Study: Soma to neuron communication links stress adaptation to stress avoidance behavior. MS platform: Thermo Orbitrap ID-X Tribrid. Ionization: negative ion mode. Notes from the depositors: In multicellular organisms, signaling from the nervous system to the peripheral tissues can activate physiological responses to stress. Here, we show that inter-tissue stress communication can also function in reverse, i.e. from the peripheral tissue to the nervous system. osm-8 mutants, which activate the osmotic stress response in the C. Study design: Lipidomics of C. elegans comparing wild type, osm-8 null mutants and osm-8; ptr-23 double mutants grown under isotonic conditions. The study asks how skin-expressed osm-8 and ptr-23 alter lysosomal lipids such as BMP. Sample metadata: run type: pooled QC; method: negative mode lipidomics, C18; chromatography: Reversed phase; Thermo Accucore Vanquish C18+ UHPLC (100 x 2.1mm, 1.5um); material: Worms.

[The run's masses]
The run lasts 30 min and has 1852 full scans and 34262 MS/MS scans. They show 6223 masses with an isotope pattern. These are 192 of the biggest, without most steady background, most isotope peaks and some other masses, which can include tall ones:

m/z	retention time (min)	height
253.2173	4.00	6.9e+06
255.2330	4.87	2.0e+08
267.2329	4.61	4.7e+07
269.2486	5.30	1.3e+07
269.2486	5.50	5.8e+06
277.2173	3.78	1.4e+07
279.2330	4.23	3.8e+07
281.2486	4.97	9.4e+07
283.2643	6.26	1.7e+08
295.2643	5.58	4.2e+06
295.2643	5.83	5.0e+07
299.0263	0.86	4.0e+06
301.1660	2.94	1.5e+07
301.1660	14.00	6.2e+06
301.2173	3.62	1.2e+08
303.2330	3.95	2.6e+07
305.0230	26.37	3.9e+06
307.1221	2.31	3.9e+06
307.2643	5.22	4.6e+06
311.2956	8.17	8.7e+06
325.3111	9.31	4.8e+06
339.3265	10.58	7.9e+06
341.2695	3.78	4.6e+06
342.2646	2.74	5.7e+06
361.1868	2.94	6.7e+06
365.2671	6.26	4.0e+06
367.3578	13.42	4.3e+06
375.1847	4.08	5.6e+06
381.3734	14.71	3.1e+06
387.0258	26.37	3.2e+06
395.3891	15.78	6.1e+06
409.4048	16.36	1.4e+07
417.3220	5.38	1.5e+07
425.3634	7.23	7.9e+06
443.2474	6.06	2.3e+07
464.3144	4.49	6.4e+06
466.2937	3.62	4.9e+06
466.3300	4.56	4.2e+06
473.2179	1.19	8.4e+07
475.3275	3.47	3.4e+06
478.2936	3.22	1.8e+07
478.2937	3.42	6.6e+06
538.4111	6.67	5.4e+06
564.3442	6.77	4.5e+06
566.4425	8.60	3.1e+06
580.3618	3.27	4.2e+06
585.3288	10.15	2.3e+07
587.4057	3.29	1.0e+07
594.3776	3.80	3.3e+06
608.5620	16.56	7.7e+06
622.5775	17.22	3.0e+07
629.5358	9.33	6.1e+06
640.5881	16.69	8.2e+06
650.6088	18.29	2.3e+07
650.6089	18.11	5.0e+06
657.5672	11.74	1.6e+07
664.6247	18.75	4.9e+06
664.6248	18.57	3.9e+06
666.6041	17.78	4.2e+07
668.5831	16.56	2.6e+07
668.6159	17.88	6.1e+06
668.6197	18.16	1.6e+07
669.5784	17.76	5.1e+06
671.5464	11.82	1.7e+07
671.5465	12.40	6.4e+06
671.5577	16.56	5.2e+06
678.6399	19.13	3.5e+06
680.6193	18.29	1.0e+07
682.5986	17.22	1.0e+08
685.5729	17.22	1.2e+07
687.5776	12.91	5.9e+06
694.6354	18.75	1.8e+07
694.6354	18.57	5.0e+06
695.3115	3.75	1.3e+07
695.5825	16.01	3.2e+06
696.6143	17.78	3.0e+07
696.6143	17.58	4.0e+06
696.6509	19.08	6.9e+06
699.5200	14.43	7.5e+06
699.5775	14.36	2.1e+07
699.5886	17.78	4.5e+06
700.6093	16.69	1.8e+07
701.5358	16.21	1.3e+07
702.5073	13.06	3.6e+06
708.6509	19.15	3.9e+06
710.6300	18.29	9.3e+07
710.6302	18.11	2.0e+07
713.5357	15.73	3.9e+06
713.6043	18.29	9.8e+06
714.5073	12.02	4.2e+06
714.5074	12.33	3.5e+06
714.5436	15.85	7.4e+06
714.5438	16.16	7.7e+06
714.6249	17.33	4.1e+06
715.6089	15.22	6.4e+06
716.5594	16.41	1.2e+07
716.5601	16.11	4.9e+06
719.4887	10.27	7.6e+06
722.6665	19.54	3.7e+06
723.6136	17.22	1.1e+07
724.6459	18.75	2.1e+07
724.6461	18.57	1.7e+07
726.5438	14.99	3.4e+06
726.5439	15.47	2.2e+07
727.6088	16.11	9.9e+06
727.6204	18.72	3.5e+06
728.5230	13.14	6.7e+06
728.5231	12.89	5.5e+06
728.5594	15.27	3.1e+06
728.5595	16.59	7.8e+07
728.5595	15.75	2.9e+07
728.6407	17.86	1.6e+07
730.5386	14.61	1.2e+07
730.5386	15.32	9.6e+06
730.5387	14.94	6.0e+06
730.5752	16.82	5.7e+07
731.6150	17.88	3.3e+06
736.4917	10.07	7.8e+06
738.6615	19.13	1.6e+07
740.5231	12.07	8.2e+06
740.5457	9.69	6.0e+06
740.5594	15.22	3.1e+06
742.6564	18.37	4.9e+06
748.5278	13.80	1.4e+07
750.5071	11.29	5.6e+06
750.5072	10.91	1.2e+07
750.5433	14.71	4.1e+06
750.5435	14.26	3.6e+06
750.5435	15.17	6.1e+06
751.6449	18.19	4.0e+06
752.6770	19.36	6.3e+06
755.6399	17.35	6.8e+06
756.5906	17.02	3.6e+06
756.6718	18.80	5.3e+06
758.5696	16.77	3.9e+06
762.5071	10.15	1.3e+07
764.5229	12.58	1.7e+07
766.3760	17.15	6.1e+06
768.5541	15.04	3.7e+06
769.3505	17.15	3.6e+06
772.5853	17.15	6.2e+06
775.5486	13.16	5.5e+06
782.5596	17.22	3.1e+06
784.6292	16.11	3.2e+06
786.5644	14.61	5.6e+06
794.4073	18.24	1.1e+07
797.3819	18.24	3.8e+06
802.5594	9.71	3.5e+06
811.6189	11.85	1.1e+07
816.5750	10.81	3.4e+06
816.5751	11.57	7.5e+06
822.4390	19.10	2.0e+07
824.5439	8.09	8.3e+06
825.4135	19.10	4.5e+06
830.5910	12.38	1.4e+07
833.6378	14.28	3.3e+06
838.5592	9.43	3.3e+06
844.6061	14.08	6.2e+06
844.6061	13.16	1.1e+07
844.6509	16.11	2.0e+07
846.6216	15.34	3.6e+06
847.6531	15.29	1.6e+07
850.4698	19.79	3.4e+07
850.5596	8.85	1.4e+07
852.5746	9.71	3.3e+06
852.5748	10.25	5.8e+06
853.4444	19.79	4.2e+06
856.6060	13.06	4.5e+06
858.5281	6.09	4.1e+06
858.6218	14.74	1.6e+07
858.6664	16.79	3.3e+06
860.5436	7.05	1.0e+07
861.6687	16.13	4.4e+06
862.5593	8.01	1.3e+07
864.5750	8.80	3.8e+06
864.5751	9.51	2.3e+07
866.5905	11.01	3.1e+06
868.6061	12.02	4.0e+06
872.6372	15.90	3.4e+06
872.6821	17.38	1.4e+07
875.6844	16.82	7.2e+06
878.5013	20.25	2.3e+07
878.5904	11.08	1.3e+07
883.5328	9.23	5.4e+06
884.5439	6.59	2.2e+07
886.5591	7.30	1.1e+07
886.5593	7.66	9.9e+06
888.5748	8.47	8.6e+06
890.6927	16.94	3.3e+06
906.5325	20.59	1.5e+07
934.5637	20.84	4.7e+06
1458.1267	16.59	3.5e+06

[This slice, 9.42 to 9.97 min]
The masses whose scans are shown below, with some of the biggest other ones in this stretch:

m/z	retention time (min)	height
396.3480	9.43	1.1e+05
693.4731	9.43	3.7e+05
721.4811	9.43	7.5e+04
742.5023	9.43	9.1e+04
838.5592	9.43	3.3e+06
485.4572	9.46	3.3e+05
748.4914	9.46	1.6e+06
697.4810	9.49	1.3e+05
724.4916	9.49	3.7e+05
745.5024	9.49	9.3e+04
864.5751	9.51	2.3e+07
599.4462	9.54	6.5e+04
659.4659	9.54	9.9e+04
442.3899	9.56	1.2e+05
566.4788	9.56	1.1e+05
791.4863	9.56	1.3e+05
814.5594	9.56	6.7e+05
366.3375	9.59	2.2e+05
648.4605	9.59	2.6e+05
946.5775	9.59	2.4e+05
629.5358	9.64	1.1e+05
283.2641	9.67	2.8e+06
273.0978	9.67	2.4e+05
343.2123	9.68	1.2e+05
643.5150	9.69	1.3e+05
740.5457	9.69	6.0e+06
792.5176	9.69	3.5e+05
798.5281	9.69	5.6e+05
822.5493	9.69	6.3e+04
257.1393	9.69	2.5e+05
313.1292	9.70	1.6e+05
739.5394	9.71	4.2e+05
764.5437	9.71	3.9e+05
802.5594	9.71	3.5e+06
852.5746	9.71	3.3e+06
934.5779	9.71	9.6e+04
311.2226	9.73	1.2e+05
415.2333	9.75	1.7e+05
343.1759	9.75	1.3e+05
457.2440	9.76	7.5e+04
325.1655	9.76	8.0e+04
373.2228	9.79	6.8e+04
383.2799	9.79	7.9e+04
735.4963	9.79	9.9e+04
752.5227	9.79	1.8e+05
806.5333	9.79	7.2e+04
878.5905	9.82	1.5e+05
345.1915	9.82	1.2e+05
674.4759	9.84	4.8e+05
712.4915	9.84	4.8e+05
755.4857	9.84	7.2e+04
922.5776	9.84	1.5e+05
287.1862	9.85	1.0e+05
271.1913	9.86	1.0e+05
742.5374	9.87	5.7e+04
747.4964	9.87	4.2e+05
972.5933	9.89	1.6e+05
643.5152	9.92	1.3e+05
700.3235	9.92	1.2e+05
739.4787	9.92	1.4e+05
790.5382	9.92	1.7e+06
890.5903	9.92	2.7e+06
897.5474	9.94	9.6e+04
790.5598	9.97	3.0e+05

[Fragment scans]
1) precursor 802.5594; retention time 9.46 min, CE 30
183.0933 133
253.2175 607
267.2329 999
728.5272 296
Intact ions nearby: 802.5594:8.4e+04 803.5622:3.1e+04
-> Fragments: 267.2329 C17H31O2-, 253.2175 C16H29O2-. C43H81NO10P-; most likely C41H78NO8P as [M+CH3COO]-. No structure assigned. Class: Glycerophospholipids.

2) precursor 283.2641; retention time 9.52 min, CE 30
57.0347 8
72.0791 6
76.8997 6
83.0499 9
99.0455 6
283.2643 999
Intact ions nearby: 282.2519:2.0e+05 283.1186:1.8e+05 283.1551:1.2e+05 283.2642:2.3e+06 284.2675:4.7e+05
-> Fragment formulas: 99.0455 C5H7O2-, 83.0499 C5H7O-, 57.0347 C3H5O-. Ion formula probably C18H35O2-. Possibly formed in the source.

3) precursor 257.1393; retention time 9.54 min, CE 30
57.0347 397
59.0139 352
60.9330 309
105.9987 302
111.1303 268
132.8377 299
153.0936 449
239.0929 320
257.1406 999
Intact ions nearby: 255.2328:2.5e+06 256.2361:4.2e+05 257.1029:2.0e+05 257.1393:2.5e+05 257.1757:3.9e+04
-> Ion formula probably C13H21O5-. A better scan would help confirm this. The spectrum may be mixed.

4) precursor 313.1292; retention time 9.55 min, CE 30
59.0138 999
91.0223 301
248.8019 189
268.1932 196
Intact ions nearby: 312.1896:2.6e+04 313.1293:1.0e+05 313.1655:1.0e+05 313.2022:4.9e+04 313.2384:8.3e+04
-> Ion formula probably C15H21O7-. A better scan would help confirm this. The spectrum may be mixed.

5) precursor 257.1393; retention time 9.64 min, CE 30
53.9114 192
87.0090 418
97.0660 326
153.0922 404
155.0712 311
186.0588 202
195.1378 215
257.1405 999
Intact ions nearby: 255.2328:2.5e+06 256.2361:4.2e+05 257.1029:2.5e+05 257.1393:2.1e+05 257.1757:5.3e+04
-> Assigned ions: 155.0712 C8H11O3-, 153.0922 C9H13O2-, 97.0660 C6H9O-, 87.0090 C3H3O3-. The ion is C13H21O5-.

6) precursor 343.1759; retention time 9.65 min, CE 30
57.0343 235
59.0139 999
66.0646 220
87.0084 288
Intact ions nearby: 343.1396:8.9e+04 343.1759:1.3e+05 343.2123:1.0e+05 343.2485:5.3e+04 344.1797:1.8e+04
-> Fragments: 87.0084 C3H3O3-, 59.0139 C2H3O2-, 57.0343 C3H5O-. The ion is C17H27O7-.

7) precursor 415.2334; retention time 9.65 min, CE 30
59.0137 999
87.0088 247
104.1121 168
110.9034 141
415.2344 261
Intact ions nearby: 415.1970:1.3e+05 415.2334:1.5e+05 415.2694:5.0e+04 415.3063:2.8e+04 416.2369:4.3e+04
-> The ion is C21H35O8-.

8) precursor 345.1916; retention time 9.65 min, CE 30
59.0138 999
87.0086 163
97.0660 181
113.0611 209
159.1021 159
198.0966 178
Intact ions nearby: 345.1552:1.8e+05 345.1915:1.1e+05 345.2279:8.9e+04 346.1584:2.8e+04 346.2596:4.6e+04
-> Peaks explained: 113.0611 C6H9O2-, 97.0660 C6H9O-, 87.0086 C3H3O3-, 59.0138 C2H3O2-. The ion is C17H29O7-.

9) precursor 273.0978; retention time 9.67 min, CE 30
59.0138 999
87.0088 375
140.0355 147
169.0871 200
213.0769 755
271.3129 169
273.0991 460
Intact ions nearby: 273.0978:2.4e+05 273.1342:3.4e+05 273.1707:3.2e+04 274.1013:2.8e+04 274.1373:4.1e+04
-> Fragments: 213.0769 C10H13O5-, 169.0871 C9H13O3-, 87.0088 C3H3O3-, 59.0138 C2H3O2-. The ion is C12H17O7-.

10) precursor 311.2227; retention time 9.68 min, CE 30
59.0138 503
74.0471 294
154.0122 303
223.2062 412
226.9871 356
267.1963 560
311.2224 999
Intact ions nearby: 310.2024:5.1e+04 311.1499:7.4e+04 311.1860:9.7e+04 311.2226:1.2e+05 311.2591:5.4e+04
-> Assigned ions: 267.1963 C16H27O3-, 223.2062 C15H27O-, 59.0138 C2H3O2-. The ion is C18H31O4-.

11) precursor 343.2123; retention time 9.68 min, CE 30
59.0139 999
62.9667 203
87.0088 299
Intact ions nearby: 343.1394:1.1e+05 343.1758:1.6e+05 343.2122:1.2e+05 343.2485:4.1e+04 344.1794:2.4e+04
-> Assigned product ions: 87.0088 C3H3O3-, 59.0139 C2H3O2-. The ion is C18H31O6-.

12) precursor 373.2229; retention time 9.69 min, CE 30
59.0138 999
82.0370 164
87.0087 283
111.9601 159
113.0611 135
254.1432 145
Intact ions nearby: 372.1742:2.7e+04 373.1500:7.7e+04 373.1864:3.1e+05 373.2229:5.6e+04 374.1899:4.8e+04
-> Fragments: 113.0611 C6H9O2-, 87.0087 C3H3O3-, 59.0138 C2H3O2-. The ion is C19H33O7-.

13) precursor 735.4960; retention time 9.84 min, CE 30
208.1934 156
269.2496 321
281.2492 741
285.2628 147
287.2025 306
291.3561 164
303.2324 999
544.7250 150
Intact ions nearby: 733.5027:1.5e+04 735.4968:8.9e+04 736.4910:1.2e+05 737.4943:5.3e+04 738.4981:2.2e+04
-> Fragment formulas: 303.2324 C20H31O2-, 287.2025 C19H27O2-, 281.2492 C18H33O2-, 269.2496 C17H33O2-. C42H72O8P-; most likely C42H73O8P as [M-H]-. No structure assigned. Class: Glycerophospholipids.

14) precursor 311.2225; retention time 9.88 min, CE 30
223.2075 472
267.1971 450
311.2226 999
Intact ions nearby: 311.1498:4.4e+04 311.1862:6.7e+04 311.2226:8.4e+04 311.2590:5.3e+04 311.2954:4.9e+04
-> Assigned product ions: 267.1971 C16H27O3-, 223.2075 C15H27O-. The ion is C18H31O4-.

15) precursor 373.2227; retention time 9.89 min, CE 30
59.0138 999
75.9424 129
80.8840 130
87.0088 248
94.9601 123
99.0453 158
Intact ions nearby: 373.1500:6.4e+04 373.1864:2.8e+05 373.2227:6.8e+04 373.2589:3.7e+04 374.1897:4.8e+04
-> Peaks explained: 99.0453 C5H7O2-, 87.0088 C3H3O3-, 59.0138 C2H3O2-. The ion is C19H33O7-.

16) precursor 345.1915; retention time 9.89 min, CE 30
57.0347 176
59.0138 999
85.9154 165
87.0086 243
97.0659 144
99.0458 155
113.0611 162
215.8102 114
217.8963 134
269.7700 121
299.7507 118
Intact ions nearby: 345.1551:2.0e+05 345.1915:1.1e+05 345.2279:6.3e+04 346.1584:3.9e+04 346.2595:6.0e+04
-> Assigned product ions: 87.0086 C3H3O3-, 59.0138 C2H3O2-. The ion is C17H29O7-.

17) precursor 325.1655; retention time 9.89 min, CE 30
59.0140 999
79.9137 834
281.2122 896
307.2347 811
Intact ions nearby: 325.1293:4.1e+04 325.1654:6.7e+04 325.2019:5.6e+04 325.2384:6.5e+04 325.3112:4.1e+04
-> Ion formula probably C17H25O6-. This ion alone may not settle the call. The spectrum may be mixed.

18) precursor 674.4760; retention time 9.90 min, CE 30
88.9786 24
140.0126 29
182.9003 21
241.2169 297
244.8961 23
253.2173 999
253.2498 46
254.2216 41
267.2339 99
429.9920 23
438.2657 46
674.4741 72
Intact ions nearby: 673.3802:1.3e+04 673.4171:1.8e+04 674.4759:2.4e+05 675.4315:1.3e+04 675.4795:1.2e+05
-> Assigned product ions: 267.2339 C17H31O2-, 253.2173 C16H29O2-, 241.2169 C15H29O2-. phosphatidylethanolamine; PE 15:0_16:1; C36H70NO8P; [M-H]-.

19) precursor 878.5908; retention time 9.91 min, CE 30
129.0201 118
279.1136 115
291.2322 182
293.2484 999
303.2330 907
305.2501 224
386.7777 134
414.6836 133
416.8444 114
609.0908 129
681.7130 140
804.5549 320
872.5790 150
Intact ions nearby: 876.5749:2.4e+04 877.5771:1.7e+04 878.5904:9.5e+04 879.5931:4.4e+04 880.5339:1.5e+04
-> Fragment formulas: 804.5549 C46H79NO8P-, 303.2330 C20H31O2-, 293.2484 C19H33O2-, 291.2322 C19H31O2-, 129.0201 C5H5O4-. The fragments point to phosphatidylcholine: PC 19:2_20:4, C47H82NO8P, [M+CH3COO]-. Chain lengths come from the fragments; sn-positions and double-bond positions are open.

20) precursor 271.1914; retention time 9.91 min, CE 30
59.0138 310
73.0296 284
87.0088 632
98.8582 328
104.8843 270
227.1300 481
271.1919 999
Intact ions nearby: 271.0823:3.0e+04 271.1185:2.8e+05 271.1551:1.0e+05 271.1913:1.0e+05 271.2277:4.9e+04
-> The ion is C15H27O4-.

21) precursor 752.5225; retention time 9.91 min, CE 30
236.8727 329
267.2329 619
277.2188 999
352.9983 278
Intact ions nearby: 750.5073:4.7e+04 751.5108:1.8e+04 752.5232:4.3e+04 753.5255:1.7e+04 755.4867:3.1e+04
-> Ion formula probably C42H75NO8P-.

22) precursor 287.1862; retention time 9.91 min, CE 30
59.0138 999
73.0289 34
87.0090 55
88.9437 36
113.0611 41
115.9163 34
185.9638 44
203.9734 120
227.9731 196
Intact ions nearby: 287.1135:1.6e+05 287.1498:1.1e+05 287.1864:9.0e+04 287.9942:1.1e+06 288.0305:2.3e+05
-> Ion formula probably C15H27O5-. This ion alone may not settle the call. The spectrum may be mixed.

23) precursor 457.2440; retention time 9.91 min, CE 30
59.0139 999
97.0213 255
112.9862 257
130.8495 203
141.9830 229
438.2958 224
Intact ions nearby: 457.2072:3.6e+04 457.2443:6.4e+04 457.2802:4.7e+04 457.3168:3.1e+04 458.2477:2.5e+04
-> Ion formula probably C23H37O9-. A better scan would help confirm this. Much of the strong signal is not assigned to this ion. The spectrum may be mixed.

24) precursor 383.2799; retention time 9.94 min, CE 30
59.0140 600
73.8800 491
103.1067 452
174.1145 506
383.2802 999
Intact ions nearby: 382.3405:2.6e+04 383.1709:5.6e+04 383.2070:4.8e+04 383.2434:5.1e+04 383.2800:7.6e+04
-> Ion formula probably C22H39O5-. The spectrum may be mixed.

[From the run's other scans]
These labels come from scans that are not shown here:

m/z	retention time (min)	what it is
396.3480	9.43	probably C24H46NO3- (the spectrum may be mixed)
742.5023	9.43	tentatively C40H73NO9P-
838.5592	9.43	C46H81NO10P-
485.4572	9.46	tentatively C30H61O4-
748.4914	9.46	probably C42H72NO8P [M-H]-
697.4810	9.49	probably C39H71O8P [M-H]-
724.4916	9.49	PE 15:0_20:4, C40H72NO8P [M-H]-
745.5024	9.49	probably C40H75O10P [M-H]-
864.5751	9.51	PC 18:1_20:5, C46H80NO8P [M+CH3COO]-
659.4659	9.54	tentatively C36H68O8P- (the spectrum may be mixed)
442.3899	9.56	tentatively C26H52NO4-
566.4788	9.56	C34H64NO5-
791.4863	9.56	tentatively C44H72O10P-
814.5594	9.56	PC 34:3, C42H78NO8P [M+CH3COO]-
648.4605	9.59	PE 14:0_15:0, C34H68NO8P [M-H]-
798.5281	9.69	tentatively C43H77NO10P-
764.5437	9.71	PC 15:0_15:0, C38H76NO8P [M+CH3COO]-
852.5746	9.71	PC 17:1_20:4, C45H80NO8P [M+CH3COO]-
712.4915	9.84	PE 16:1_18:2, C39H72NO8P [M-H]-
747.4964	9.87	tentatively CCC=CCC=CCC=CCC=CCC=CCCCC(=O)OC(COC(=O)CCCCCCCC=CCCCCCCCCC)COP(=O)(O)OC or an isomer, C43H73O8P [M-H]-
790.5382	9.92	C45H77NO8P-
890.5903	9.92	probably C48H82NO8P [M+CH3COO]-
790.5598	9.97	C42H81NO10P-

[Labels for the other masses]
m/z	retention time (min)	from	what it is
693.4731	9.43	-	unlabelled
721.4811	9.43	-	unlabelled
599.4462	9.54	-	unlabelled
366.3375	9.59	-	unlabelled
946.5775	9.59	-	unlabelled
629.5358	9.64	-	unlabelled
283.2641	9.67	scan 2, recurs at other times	tentatively C18H35O2- (perhaps background, or a peak's tail)
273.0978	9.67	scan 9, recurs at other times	C12H17O7- (perhaps background, or a peak's tail)
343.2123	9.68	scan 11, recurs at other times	C18H31O6- (perhaps background, or a peak's tail)
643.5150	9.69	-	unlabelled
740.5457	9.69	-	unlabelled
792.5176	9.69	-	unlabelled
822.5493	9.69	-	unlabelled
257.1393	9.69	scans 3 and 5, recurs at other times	tentatively C13H21O5- (the spectrum may be mixed) (perhaps background, or a peak's tail)
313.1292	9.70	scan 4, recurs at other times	tentatively C15H21O7- (the spectrum may be mixed) (perhaps background, or a peak's tail)
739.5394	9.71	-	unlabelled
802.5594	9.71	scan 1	probably C41H78NO8P [M+CH3COO]-
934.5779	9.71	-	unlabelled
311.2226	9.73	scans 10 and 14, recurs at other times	C18H31O4- (perhaps background, or a peak's tail)
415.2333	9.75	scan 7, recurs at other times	C21H35O8- (perhaps background, or a peak's tail)
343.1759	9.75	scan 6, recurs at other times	C17H27O7- (perhaps background, or a peak's tail)
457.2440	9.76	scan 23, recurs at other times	tentatively C23H37O9- (the spectrum may be mixed) (perhaps background, or a peak's tail)
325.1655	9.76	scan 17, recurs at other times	tentatively C17H25O6- (the spectrum may be mixed) (perhaps background, or a peak's tail)
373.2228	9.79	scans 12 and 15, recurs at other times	C19H33O7- (perhaps background, or a peak's tail)
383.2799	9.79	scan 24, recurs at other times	tentatively C22H39O5- (the spectrum may be mixed) (perhaps background, or a peak's tail)
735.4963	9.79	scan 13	probably C42H73O8P [M-H]-
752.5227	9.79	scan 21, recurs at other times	tentatively C42H75NO8P- (perhaps background, or a peak's tail)
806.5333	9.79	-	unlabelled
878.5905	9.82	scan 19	PC 19:2_20:4, C47H82NO8P [M+CH3COO]-
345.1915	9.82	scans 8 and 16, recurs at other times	C17H29O7- (perhaps background, or a peak's tail)
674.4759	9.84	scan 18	PE 15:0_16:1, C36H70NO8P [M-H]-
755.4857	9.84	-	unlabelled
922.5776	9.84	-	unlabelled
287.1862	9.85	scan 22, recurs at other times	tentatively C15H27O5- (the spectrum may be mixed) (perhaps background, or a peak's tail)
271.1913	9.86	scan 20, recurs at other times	C15H27O4- (perhaps background, or a peak's tail)
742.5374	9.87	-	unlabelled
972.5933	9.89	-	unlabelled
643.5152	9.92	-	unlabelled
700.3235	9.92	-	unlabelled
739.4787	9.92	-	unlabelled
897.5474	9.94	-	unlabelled